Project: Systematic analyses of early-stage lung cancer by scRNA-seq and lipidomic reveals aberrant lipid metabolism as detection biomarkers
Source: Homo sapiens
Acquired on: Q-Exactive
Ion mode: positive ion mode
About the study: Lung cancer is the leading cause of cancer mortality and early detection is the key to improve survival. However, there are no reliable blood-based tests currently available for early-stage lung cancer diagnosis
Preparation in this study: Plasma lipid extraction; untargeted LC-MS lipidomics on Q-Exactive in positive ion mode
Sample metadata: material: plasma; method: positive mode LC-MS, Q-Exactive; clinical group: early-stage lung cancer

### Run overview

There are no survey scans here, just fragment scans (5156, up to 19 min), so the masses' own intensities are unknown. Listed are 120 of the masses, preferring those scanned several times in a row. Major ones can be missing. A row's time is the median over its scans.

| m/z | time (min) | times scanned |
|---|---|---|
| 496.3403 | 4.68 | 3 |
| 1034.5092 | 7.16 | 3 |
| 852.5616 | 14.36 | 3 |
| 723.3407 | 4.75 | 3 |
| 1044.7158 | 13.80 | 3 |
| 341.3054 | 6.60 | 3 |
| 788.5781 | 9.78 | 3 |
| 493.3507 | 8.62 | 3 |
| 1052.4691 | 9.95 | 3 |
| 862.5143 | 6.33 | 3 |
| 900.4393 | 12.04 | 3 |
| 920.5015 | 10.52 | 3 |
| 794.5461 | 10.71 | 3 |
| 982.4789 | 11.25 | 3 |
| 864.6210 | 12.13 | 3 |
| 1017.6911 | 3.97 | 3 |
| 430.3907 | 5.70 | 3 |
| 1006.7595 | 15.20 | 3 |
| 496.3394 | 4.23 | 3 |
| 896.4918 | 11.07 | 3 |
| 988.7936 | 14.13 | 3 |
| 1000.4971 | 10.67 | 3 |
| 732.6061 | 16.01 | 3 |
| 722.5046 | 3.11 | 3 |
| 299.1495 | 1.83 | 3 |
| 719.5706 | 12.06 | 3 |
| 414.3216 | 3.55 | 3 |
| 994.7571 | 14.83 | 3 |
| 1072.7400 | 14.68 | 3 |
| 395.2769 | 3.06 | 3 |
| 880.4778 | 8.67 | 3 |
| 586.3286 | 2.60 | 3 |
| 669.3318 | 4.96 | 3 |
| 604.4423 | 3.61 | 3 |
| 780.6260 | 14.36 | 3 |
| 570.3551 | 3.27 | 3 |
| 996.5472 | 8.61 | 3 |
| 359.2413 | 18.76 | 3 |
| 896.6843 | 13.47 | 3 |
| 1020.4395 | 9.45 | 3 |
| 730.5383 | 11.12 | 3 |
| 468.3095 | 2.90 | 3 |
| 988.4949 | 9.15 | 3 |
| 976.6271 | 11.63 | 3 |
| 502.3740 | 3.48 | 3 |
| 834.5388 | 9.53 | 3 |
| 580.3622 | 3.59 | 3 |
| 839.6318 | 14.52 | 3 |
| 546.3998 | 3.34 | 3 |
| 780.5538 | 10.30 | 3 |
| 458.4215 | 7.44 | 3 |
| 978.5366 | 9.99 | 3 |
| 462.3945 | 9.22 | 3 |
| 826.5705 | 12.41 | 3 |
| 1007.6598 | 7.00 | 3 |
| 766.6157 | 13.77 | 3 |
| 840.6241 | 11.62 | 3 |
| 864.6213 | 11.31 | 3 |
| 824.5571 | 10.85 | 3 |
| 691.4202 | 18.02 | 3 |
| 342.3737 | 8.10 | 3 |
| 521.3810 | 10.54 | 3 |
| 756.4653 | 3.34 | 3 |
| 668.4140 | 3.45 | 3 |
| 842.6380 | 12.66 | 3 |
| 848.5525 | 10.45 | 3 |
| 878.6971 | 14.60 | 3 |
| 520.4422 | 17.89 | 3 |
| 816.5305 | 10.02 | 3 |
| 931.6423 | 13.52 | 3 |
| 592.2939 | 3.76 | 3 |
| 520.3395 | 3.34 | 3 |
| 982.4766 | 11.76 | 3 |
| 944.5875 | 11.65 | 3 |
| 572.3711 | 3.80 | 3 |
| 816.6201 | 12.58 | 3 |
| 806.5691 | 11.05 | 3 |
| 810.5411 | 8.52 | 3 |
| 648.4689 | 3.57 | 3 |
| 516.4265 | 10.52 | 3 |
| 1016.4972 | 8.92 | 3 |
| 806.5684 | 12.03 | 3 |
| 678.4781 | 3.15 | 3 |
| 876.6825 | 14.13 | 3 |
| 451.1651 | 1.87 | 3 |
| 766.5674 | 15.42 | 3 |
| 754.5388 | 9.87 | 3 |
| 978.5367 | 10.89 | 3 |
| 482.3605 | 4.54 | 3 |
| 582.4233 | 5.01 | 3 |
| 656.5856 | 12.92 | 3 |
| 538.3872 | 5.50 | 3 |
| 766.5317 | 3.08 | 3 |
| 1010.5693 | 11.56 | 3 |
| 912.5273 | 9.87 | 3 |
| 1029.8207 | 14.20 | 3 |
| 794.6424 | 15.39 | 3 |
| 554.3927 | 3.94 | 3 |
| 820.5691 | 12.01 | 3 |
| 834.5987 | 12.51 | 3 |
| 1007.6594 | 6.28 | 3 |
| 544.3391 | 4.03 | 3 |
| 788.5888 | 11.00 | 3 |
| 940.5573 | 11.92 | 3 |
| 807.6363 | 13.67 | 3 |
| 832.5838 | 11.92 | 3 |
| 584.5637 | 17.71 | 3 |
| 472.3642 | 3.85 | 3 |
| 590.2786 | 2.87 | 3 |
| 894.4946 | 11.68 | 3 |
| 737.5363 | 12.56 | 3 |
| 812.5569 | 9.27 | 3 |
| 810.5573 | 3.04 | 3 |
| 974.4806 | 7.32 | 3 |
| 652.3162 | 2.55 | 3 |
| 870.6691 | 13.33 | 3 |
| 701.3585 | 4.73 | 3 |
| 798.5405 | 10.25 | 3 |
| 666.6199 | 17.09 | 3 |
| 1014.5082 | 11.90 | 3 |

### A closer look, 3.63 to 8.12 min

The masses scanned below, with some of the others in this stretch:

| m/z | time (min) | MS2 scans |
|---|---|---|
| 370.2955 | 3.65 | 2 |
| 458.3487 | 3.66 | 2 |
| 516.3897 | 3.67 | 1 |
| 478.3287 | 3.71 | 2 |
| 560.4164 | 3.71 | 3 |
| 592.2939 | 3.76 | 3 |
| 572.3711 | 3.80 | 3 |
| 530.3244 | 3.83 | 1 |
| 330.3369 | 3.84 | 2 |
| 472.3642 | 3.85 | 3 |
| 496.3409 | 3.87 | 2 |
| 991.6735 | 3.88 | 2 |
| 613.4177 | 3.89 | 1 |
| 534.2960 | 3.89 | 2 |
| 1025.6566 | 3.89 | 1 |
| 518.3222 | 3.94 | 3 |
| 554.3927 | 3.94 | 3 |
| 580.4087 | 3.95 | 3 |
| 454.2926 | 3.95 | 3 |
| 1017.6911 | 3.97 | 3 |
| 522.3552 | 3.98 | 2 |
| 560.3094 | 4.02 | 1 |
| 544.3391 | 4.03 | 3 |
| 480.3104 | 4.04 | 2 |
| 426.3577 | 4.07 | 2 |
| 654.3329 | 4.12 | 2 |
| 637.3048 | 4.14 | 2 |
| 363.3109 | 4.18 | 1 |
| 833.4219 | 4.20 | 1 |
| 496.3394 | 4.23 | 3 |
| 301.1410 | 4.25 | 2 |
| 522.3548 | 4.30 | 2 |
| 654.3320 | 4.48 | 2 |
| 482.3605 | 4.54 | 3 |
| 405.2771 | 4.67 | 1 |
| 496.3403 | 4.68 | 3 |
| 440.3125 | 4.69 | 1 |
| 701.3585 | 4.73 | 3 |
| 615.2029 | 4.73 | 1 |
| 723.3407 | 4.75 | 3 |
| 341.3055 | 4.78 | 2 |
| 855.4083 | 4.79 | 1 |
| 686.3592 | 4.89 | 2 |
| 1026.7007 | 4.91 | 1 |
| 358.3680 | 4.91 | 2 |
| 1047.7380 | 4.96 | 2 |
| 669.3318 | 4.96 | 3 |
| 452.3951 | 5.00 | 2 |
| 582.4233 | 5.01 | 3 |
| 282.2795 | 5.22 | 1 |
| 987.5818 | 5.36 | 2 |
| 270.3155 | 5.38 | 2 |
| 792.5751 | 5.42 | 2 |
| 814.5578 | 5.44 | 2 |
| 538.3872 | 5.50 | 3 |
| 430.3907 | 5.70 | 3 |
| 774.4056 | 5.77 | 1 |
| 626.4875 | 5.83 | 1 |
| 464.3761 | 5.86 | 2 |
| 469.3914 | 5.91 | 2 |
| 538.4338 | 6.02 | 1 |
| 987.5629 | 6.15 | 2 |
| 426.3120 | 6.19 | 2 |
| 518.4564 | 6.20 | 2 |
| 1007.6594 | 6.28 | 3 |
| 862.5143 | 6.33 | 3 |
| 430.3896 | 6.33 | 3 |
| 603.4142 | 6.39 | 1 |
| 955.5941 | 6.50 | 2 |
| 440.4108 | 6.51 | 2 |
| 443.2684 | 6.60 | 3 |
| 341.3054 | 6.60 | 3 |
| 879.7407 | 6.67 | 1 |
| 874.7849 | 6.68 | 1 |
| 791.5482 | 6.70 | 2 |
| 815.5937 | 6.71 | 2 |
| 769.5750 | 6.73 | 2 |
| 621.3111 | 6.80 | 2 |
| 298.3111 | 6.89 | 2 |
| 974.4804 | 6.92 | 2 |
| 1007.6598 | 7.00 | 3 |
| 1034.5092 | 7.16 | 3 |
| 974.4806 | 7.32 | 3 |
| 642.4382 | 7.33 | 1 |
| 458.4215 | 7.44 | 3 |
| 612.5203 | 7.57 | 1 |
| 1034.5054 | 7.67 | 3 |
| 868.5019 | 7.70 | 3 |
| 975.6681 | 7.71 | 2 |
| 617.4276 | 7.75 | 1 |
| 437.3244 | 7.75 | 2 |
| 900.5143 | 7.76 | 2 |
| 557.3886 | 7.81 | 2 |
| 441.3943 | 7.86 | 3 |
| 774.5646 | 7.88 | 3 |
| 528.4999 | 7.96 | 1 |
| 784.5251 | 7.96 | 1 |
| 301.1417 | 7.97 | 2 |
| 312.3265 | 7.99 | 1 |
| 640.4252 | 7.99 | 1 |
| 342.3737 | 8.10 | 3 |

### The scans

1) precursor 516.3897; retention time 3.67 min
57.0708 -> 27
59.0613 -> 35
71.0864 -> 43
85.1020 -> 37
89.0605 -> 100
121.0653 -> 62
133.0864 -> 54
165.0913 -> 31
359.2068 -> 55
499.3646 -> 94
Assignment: The ion is C28H54NO7+.
Peaks:
- 499.3646: C28H51O7+ (NH3 lost)
- 359.2068: C18H31O7+
- 165.0913: C10H13O2+
- 121.0653: C8H9O+
- 85.1020: C6H13+
- 71.0864: C5H11+
- 57.0708: C4H9+

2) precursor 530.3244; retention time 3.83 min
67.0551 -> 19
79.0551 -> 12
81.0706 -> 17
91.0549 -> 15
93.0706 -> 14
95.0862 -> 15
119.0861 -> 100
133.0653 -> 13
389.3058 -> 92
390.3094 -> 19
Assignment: Fragments are those of a lysophosphatidylethanolamine. Mass fits LPE 22:4, C27H48NO7P, as [M+H]+. The chain is known only by its carbons and double bonds.
Peaks:
- 389.3058: C25H41O3+
- 133.0653: C9H9O+
- 119.0861: C9H11+
- 95.0862: C7H11+
- 93.0706: C7H9+
- 91.0549: C7H7+
- 81.0706: C6H9+
- 79.0551: C6H7+
- 67.0551: C5H7+

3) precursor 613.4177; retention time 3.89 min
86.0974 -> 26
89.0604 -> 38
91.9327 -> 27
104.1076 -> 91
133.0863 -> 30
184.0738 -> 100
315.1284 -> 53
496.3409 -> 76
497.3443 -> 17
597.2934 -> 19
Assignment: By mass alone: 104.1076 C5H14NO+, 89.0604 C4H9O2+, 86.0974 C5H12N+.

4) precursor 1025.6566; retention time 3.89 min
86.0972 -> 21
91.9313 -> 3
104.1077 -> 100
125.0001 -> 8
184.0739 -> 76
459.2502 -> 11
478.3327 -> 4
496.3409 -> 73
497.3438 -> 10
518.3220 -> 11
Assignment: By mass alone: 104.1077 C5H14NO+, 86.0972 C5H12N+.

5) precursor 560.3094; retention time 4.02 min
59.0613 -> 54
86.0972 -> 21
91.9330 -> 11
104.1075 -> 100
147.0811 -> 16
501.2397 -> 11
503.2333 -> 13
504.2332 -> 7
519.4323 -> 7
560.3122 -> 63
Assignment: A weak lead: LPC 18:1, C26H52NO7P, [M+K]+. This scan alone may not settle the call.
Peaks:
- 560.3122: C26H52KNO7P+ (precursor)
- 501.2397: C23H43KO7P+ (C3H9N lost)
- 147.0811: C10H11O+
- 104.1075: C5H14NO+
- 86.0972: C5H12N+

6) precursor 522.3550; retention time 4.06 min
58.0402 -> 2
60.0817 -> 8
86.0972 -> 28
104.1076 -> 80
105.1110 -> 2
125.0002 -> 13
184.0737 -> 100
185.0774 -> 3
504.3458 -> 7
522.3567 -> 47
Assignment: Appears at about the same time as scan 5, and the two masses fit one molecule, C26H52NO7P, as [M+K]+ there and [M+H]+ here. Lipid: LPC 18:1 (C26H52NO7P, [M+H]+). Double-bond position and branching are not determined.
Peaks:
- 522.3567: C26H53NO7P+ (precursor)
- 504.3458: C26H51NO6P+ (H2O lost)
- 125.0002: C2H6O4P+
- 104.1076: C5H14NO+
- 86.0972: C5H12N+
- 60.0817: C3H10N+

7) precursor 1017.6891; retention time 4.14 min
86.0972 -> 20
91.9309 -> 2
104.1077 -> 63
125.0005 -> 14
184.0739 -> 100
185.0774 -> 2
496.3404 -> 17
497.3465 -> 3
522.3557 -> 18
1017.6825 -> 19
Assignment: By mass alone: 104.1077 C5H14NO+, 86.0972 C5H12N+.

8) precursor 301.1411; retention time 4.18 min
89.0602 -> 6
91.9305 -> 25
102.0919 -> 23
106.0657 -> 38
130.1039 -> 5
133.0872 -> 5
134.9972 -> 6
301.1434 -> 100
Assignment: Ion formula probably C18H21O4+. Possibly formed in the source.

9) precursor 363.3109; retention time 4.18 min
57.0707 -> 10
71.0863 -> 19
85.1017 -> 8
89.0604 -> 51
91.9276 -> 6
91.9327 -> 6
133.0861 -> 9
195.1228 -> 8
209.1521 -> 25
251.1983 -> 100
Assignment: The ion is C20H43O5+.

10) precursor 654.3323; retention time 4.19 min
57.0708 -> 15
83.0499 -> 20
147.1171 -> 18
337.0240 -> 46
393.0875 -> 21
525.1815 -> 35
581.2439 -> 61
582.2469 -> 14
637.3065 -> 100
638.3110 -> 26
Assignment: C33H54NO8P2+; most likely C33H50O8P2 as [M+NH4]+. No structure assigned.
Peaks:
- 637.3065: C33H51O8P2+ (NH3 lost)
- 581.2439: C29H43O8P2+ (C4H11N lost)
- 525.1815: C25H35O8P2+
- 393.0875: C15H23O8P2+
- 147.1171: C11H15+
- 83.0499: C5H7O+
- 57.0708: C4H9+
Candidates for C33H50O8P2 [M+NH4]+, with the chance of each:
- CC(C)(C)c1ccc(OP2(=O)OCC3(CO2)COP(=O)(Oc2ccc(C(C)(C)C)cc2C(C)(C)C)OC3)c(C(C)(C)C)c1: 51%
- other: 49%

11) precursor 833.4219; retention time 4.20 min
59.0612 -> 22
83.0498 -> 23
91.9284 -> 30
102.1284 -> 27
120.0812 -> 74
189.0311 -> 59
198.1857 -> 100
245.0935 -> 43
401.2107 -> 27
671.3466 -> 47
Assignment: By mass alone: 120.0812 C8H10N+, 102.1284 C6H16N+, 59.0612 C2H7N2+.

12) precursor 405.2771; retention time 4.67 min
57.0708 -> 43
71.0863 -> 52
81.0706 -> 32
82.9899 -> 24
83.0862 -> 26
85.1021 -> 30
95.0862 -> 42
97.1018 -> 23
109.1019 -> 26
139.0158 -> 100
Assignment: Ion formula probably C21H42O5P+.
Peaks:
- 139.0158: C3H8O4P+
- 109.1019: C8H13+
- 97.1018: C7H13+
- 95.0862: C7H11+
- 85.1021: C6H13+
- 83.0862: C6H11+
- 82.9899: H4O3P+
- 81.0706: C6H9+
- 71.0863: C5H11+
- 57.0708: C4H9+
Candidates for C21H41O5P [M+H]+, with the chance of each:
- CCCCCCCCCCCCCCCCCC(=O)OCC1COP(O)O1 (in silico): 17%
- other: 83%

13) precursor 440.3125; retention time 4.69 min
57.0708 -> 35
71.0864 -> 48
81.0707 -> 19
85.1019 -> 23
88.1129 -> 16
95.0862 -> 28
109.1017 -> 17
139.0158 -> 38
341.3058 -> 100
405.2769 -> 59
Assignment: C21H47NO6P+; most likely C21H43O6P as [M+NH4]+. No structure assigned.
Peaks:
- 405.2769: C21H42O5P+ (H2O + NH3 lost)
- 341.3058: C21H41O3+
- 139.0158: C3H8O4P+
- 109.1017: C8H13+
- 95.0862: C7H11+
- 85.1019: C6H13+
- 81.0707: C6H9+
- 71.0864: C5H11+
- 57.0708: C4H9+
Candidates for C21H43O6P [M+NH4]+, with the chance of each:
- CCCCCCCCCCCCCCCCCC(=O)OCC(O)COP(O)O (in silico): 22%
- other: 78%

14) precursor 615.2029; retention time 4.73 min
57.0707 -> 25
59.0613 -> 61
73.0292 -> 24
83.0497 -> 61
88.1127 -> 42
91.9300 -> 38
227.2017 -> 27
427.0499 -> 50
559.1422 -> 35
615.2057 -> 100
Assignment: Mass differences fit C4H8 to 559.1422. By mass alone: 88.1127 C5H14N+, 73.0292 C3H5O2+, 59.0613 C2H7N2+, 57.0707 C4H9+.

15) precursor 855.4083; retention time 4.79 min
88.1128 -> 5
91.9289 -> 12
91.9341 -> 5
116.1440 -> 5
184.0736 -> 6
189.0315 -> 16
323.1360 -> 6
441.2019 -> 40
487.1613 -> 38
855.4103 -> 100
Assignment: By mass alone: 116.1440 C7H18N+, 88.1128 C5H14N+.

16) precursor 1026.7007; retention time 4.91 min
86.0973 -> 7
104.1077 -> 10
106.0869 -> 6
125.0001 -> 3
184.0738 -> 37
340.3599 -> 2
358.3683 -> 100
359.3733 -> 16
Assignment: By mass alone: 106.0869 C4H12NO2+, 104.1077 C5H14NO+, 86.0973 C5H12N+.

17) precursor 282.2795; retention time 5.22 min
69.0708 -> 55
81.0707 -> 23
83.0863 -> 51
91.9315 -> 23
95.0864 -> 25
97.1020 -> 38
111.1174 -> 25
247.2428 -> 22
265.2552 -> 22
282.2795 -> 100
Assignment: C18H36NO+; most likely C18H35NO as [M+H]+. No structure assigned. Class: Fatty Acyls.
Peaks:
- 282.2795: C18H36NO+ (precursor)
- 265.2552: C18H33O+ (NH3 lost)
- 247.2428: C18H31+ (H2O + NH3 lost)
- 111.1174: C8H15+
- 97.1020: C7H13+
- 95.0864: C7H11+
- 83.0863: C6H11+
- 81.0707: C6H9+
- 69.0708: C5H9+

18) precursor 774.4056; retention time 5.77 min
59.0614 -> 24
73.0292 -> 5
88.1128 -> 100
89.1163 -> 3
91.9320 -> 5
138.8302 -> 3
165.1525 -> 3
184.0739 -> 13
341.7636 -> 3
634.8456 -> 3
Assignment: By mass alone: 88.1128 C5H14N+, 59.0614 C2H7N2+.

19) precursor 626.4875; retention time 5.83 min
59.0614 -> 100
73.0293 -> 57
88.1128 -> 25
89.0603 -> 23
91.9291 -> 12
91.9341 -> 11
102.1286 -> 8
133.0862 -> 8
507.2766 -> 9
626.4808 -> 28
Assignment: By mass alone: 102.1286 C6H16N+, 89.0603 C4H9O2+, 88.1128 C5H14N+, 73.0293 C3H5O2+, 59.0614 C2H7N2+.

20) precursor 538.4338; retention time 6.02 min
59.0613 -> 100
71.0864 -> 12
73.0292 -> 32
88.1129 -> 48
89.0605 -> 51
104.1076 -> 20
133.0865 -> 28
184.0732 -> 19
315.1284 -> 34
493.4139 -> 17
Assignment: Mass differences fit CH3NO to 493.4139. By mass alone: 104.1076 C5H14NO+, 89.0605 C4H9O2+, 88.1129 C5H14N+, 73.0292 C3H5O2+, 71.0864 C5H11+, 59.0613 C2H7N2+.

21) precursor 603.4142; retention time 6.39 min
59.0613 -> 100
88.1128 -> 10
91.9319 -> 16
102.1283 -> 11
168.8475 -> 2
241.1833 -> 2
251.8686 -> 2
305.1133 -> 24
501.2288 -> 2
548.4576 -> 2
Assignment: By mass alone: 102.1283 C6H16N+, 88.1128 C5H14N+, 59.0613 C2H7N2+.

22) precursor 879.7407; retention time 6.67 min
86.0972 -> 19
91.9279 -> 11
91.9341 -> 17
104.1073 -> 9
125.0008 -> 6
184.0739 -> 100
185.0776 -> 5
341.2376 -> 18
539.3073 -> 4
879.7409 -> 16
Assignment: By mass alone: 104.1073 C5H14NO+, 86.0972 C5H12N+.

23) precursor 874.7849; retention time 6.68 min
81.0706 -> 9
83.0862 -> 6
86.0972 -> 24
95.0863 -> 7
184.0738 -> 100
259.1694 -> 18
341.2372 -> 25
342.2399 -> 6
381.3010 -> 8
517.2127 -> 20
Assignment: By mass alone: 95.0863 C7H11+, 86.0972 C5H12N+, 83.0862 C6H11+, 81.0706 C6H9+.

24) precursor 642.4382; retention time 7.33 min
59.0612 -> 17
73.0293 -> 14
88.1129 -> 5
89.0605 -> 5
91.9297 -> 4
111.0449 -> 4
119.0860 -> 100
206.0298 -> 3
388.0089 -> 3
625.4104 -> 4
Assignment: By mass alone: 119.0860 C9H11+, 89.0605 C4H9O2+, 73.0293 C3H5O2+, 59.0612 C2H7N2+.

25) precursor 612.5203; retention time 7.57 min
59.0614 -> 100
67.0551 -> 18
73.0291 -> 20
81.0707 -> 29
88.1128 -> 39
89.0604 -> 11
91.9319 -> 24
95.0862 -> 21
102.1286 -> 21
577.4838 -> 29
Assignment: Ion formula probably C36H70NO6+. This ion alone may not settle the call.
Peaks:
- 577.4838: C36H65O5+ (H2O + NH3 lost)
- 95.0862: C7H11+
- 81.0707: C6H9+
- 73.0291: C3H5O2+
- 67.0551: C5H7+

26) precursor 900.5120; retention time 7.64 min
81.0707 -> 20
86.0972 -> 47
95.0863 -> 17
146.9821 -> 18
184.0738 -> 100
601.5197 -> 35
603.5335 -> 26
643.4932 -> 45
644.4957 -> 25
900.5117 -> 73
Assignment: By mass alone: 95.0863 C7H11+, 86.0972 C5H12N+, 81.0707 C6H9+.

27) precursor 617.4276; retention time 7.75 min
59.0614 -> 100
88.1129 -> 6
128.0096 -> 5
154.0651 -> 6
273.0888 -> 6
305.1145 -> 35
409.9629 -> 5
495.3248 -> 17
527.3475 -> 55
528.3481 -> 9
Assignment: By mass alone: 88.1129 C5H14N+, 59.0614 C2H7N2+.

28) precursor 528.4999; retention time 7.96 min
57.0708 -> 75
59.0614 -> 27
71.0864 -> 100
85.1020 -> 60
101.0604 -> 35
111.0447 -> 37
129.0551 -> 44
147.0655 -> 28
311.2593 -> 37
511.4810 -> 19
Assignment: C32H66NO4+; most likely C32H62O4 as [M+NH4]+. No structure assigned. Class: Fatty Acyls.
Peaks:
- 147.0655: C6H11O4+
- 129.0551: C6H9O3+
- 111.0447: C6H7O2+
- 101.0604: C5H9O2+
- 85.1020: C6H13+
- 71.0864: C5H11+
- 57.0708: C4H9+
Candidates for C32H62O4 [M+NH4]+, with the chance of each:
- bis(11-methyldodecyl) hexanedioate, CC(C)CCCCCCCCCCOC(=O)CCCCC(=O)OCCCCCCCCCCC(C)C: 16%
- ditridecyl hexanedioate, CCCCCCCCCCCCCOC(=O)CCCCC(=O)OCCCCCCCCCCCCC: 12%
- other: 72%

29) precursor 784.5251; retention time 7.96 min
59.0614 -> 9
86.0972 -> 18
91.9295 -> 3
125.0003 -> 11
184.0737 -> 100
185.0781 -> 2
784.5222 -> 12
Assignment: By mass alone: 86.0972 C5H12N+, 59.0614 C2H7N2+.

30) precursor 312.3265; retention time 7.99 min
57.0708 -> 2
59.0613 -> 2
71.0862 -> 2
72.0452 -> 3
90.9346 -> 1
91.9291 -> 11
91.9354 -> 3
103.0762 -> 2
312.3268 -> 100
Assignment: The ion is C20H42NO+. This scan alone may not settle the call.

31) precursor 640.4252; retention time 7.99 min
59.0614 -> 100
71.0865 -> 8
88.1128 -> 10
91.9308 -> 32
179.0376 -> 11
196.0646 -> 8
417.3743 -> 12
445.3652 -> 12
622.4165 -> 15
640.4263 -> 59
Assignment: Mass differences fit H2O to 622.4165. By mass alone: 88.1128 C5H14N+, 71.0865 C5H11+, 59.0614 C2H7N2+.

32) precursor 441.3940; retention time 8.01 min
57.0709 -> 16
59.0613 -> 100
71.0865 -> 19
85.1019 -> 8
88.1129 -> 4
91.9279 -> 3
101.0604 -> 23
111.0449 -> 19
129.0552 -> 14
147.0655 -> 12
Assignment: C27H53O4+; most likely C27H52O4 as [M+H]+. No structure assigned. Class: Fatty Acyls.
Peaks:
- 147.0655: C6H11O4+
- 129.0552: C6H9O3+
- 111.0449: C6H7O2+
- 101.0604: C5H9O2+
- 85.1019: C6H13+
- 71.0865: C5H11+
- 57.0709: C4H9+
Candidates for C27H52O4 [M+H]+, with the chance of each:
- CCCCCCCCCCCCCOC(=O)CCCCC(=O)OCCCCCCCC (in silico): 14%
- other: 86%

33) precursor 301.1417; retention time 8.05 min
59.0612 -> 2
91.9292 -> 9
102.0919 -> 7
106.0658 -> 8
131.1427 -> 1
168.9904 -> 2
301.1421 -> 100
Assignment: By mass alone: 131.1427 C8H19O+, 106.0658 C7H8N+, 59.0612 C2H7N2+.

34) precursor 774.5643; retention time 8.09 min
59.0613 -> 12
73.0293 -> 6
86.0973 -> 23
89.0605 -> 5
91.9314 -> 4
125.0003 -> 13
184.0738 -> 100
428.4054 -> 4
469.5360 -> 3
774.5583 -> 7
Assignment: C42H81NO9P+; most likely C42H80NO9P as [M+H]+. No structure assigned. Class: Glycerophospholipids.
Peaks:
- 125.0003: C2H6O4P+
- 86.0973: C5H12N+
- 73.0293: C3H5O2+

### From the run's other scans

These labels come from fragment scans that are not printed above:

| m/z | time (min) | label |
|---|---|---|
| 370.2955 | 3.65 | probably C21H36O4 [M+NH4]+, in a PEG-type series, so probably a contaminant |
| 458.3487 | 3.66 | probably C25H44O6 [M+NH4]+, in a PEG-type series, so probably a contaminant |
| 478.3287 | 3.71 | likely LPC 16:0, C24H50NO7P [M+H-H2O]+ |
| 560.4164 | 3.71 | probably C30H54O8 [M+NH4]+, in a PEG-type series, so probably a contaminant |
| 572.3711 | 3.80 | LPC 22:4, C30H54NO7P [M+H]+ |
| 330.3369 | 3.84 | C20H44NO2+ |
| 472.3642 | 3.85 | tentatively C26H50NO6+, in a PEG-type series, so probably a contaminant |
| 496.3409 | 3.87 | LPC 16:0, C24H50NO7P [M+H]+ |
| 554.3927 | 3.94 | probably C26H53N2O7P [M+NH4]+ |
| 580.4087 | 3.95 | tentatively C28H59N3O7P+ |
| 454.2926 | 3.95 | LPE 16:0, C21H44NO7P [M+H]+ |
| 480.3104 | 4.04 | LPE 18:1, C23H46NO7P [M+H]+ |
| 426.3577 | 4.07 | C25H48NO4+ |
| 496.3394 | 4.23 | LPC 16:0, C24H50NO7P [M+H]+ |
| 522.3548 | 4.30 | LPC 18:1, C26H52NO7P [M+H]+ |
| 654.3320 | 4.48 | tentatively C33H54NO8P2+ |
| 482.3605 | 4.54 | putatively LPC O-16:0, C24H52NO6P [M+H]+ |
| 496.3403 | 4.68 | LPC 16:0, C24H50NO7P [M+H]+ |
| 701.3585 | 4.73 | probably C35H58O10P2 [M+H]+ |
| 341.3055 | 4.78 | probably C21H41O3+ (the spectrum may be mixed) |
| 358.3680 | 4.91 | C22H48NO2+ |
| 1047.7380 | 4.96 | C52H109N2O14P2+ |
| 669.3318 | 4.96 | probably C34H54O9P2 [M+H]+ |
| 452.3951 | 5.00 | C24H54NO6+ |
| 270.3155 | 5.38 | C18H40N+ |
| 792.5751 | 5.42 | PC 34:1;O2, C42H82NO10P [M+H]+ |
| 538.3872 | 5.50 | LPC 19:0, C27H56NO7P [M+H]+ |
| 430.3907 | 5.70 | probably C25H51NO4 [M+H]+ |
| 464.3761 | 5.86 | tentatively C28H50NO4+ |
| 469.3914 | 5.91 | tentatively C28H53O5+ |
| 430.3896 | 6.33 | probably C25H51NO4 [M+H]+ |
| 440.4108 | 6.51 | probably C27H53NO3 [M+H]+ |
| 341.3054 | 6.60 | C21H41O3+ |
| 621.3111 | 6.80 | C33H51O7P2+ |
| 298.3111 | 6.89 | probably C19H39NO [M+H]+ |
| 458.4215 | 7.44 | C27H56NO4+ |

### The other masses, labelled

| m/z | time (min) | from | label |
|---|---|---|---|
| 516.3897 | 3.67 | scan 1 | C28H54NO7+, in a PEG-type series, so probably a contaminant |
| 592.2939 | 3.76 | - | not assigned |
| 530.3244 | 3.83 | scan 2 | LPE 22:4, C27H48NO7P [M+H]+ |
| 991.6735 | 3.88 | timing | probably [2M+H]+ of the molecule that gives 496.3409 (LPC 16:0) |
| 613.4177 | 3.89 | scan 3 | not assigned |
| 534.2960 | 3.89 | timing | probably [M+K]+ of the molecule that gives 496.3409 (LPC 16:0) |
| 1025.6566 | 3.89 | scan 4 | not assigned |
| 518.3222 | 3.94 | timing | probably [M+Na]+ of the molecule that gives 496.3409 (LPC 16:0) |
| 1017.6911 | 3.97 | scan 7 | not assigned |
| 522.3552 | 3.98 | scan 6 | LPC 18:1, C26H52NO7P [M+H]+ |
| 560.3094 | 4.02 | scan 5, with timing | probably [M+K]+ of the molecule that gives 522.3552 (LPC 18:1) |
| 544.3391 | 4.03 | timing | probably [M+Na]+ of the molecule that gives 522.3552 (LPC 18:1) |
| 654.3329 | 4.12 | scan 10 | probably C33H50O8P2 [M+NH4]+ |
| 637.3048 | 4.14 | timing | probably [M+H]+ of the molecule that gives 654.3329 (C33H50O8P2) |
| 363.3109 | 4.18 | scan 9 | probably C20H43O5+ |
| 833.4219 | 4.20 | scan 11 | not assigned |
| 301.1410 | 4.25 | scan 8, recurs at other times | tentatively C18H21O4+ (perhaps background, or a peak's tail) |
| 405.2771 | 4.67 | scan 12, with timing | probably [M+H-H2O]+ of the molecule that gives 440.3125 (C21H43O6P) |
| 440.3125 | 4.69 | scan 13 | probably C21H43O6P [M+NH4]+ |
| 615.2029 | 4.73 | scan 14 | not assigned |
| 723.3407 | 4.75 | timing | probably [M+Na]+ of the molecule that gives 701.3585 (C35H58O10P2) |
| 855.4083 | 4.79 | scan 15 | not assigned |
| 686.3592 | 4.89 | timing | probably [M+NH4]+ of the molecule that gives 669.3318 (C34H54O9P2) |
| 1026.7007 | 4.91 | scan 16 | not assigned |
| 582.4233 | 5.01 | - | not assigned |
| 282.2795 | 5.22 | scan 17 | probably C18H35NO [M+H]+ |
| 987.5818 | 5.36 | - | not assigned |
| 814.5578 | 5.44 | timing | probably [M+Na]+ of the molecule that gives 792.5751 (PC 34:1;O2) |
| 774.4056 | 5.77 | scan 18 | not assigned |
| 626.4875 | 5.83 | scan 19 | not assigned |
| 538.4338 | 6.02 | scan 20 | not assigned |
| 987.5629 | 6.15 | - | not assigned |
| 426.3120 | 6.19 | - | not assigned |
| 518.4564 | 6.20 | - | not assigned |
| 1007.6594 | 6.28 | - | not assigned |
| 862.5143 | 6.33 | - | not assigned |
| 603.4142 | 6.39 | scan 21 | not assigned |
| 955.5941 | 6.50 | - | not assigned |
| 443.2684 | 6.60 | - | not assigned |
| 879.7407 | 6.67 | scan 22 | not assigned |
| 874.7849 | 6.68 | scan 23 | not assigned |
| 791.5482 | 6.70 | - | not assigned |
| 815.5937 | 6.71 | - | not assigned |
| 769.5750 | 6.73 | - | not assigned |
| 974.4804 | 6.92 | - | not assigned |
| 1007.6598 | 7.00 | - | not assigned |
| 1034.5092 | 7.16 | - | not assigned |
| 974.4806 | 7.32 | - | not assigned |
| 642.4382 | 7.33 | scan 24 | not assigned |
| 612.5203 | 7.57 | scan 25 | tentatively C36H70NO6+ |
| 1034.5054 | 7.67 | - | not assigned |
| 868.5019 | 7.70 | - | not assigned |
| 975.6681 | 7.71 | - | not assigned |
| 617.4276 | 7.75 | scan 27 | not assigned |
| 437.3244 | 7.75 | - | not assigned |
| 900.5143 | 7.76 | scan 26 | not assigned |
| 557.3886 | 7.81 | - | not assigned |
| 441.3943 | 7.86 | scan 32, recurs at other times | probably C27H52O4 [M+H]+ (perhaps background, or a peak's tail) |
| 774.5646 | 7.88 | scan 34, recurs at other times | probably C42H80NO9P [M+H]+ (perhaps background, or a peak's tail) |
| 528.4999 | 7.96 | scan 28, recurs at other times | probably C32H62O4 [M+NH4]+ (perhaps background, or a peak's tail) |
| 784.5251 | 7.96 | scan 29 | not assigned |
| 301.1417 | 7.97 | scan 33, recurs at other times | not assigned (perhaps background, or a peak's tail) |
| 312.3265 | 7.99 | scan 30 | probably C20H42NO+ |
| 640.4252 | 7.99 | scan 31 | not assigned |
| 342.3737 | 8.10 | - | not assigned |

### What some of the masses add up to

- At 3.87 min, 4 masses probably come from one molecule, LPC 16:0 (C24H50NO7P): 496.3409 [M+H]+, 518.3222 [M+Na]+, 534.2960 [M+K]+ and 991.6735 [2M+H]+.
- At 3.98 min, 3 masses probably come from one molecule, LPC 18:1 (C26H52NO7P): 522.3552 [M+H]+, 544.3391 [M+Na]+ and 560.3094 [M+K]+.
- At 4.12 min, 2 masses probably come from one molecule, C33H50O8P2: 654.3329 [M+NH4]+ and 637.3048 [M+H]+.
- At 4.69 min, 2 masses probably come from one molecule, C21H43O6P: 440.3125 [M+NH4]+ and 405.2771 [M+H-H2O]+.
- At 4.73 min, 2 masses probably come from one molecule, C35H58O10P2: 701.3585 [M+H]+ and 723.3407 [M+Na]+.
- At 4.96 min, 2 masses probably come from one molecule, C34H54O9P2: 669.3318 [M+H]+ and 686.3592 [M+NH4]+.
- At 5.42 min, 2 masses probably come from one molecule, PC 34:1;O2 (C42H82NO10P): 792.5751 [M+H]+ and 814.5578 [M+Na]+.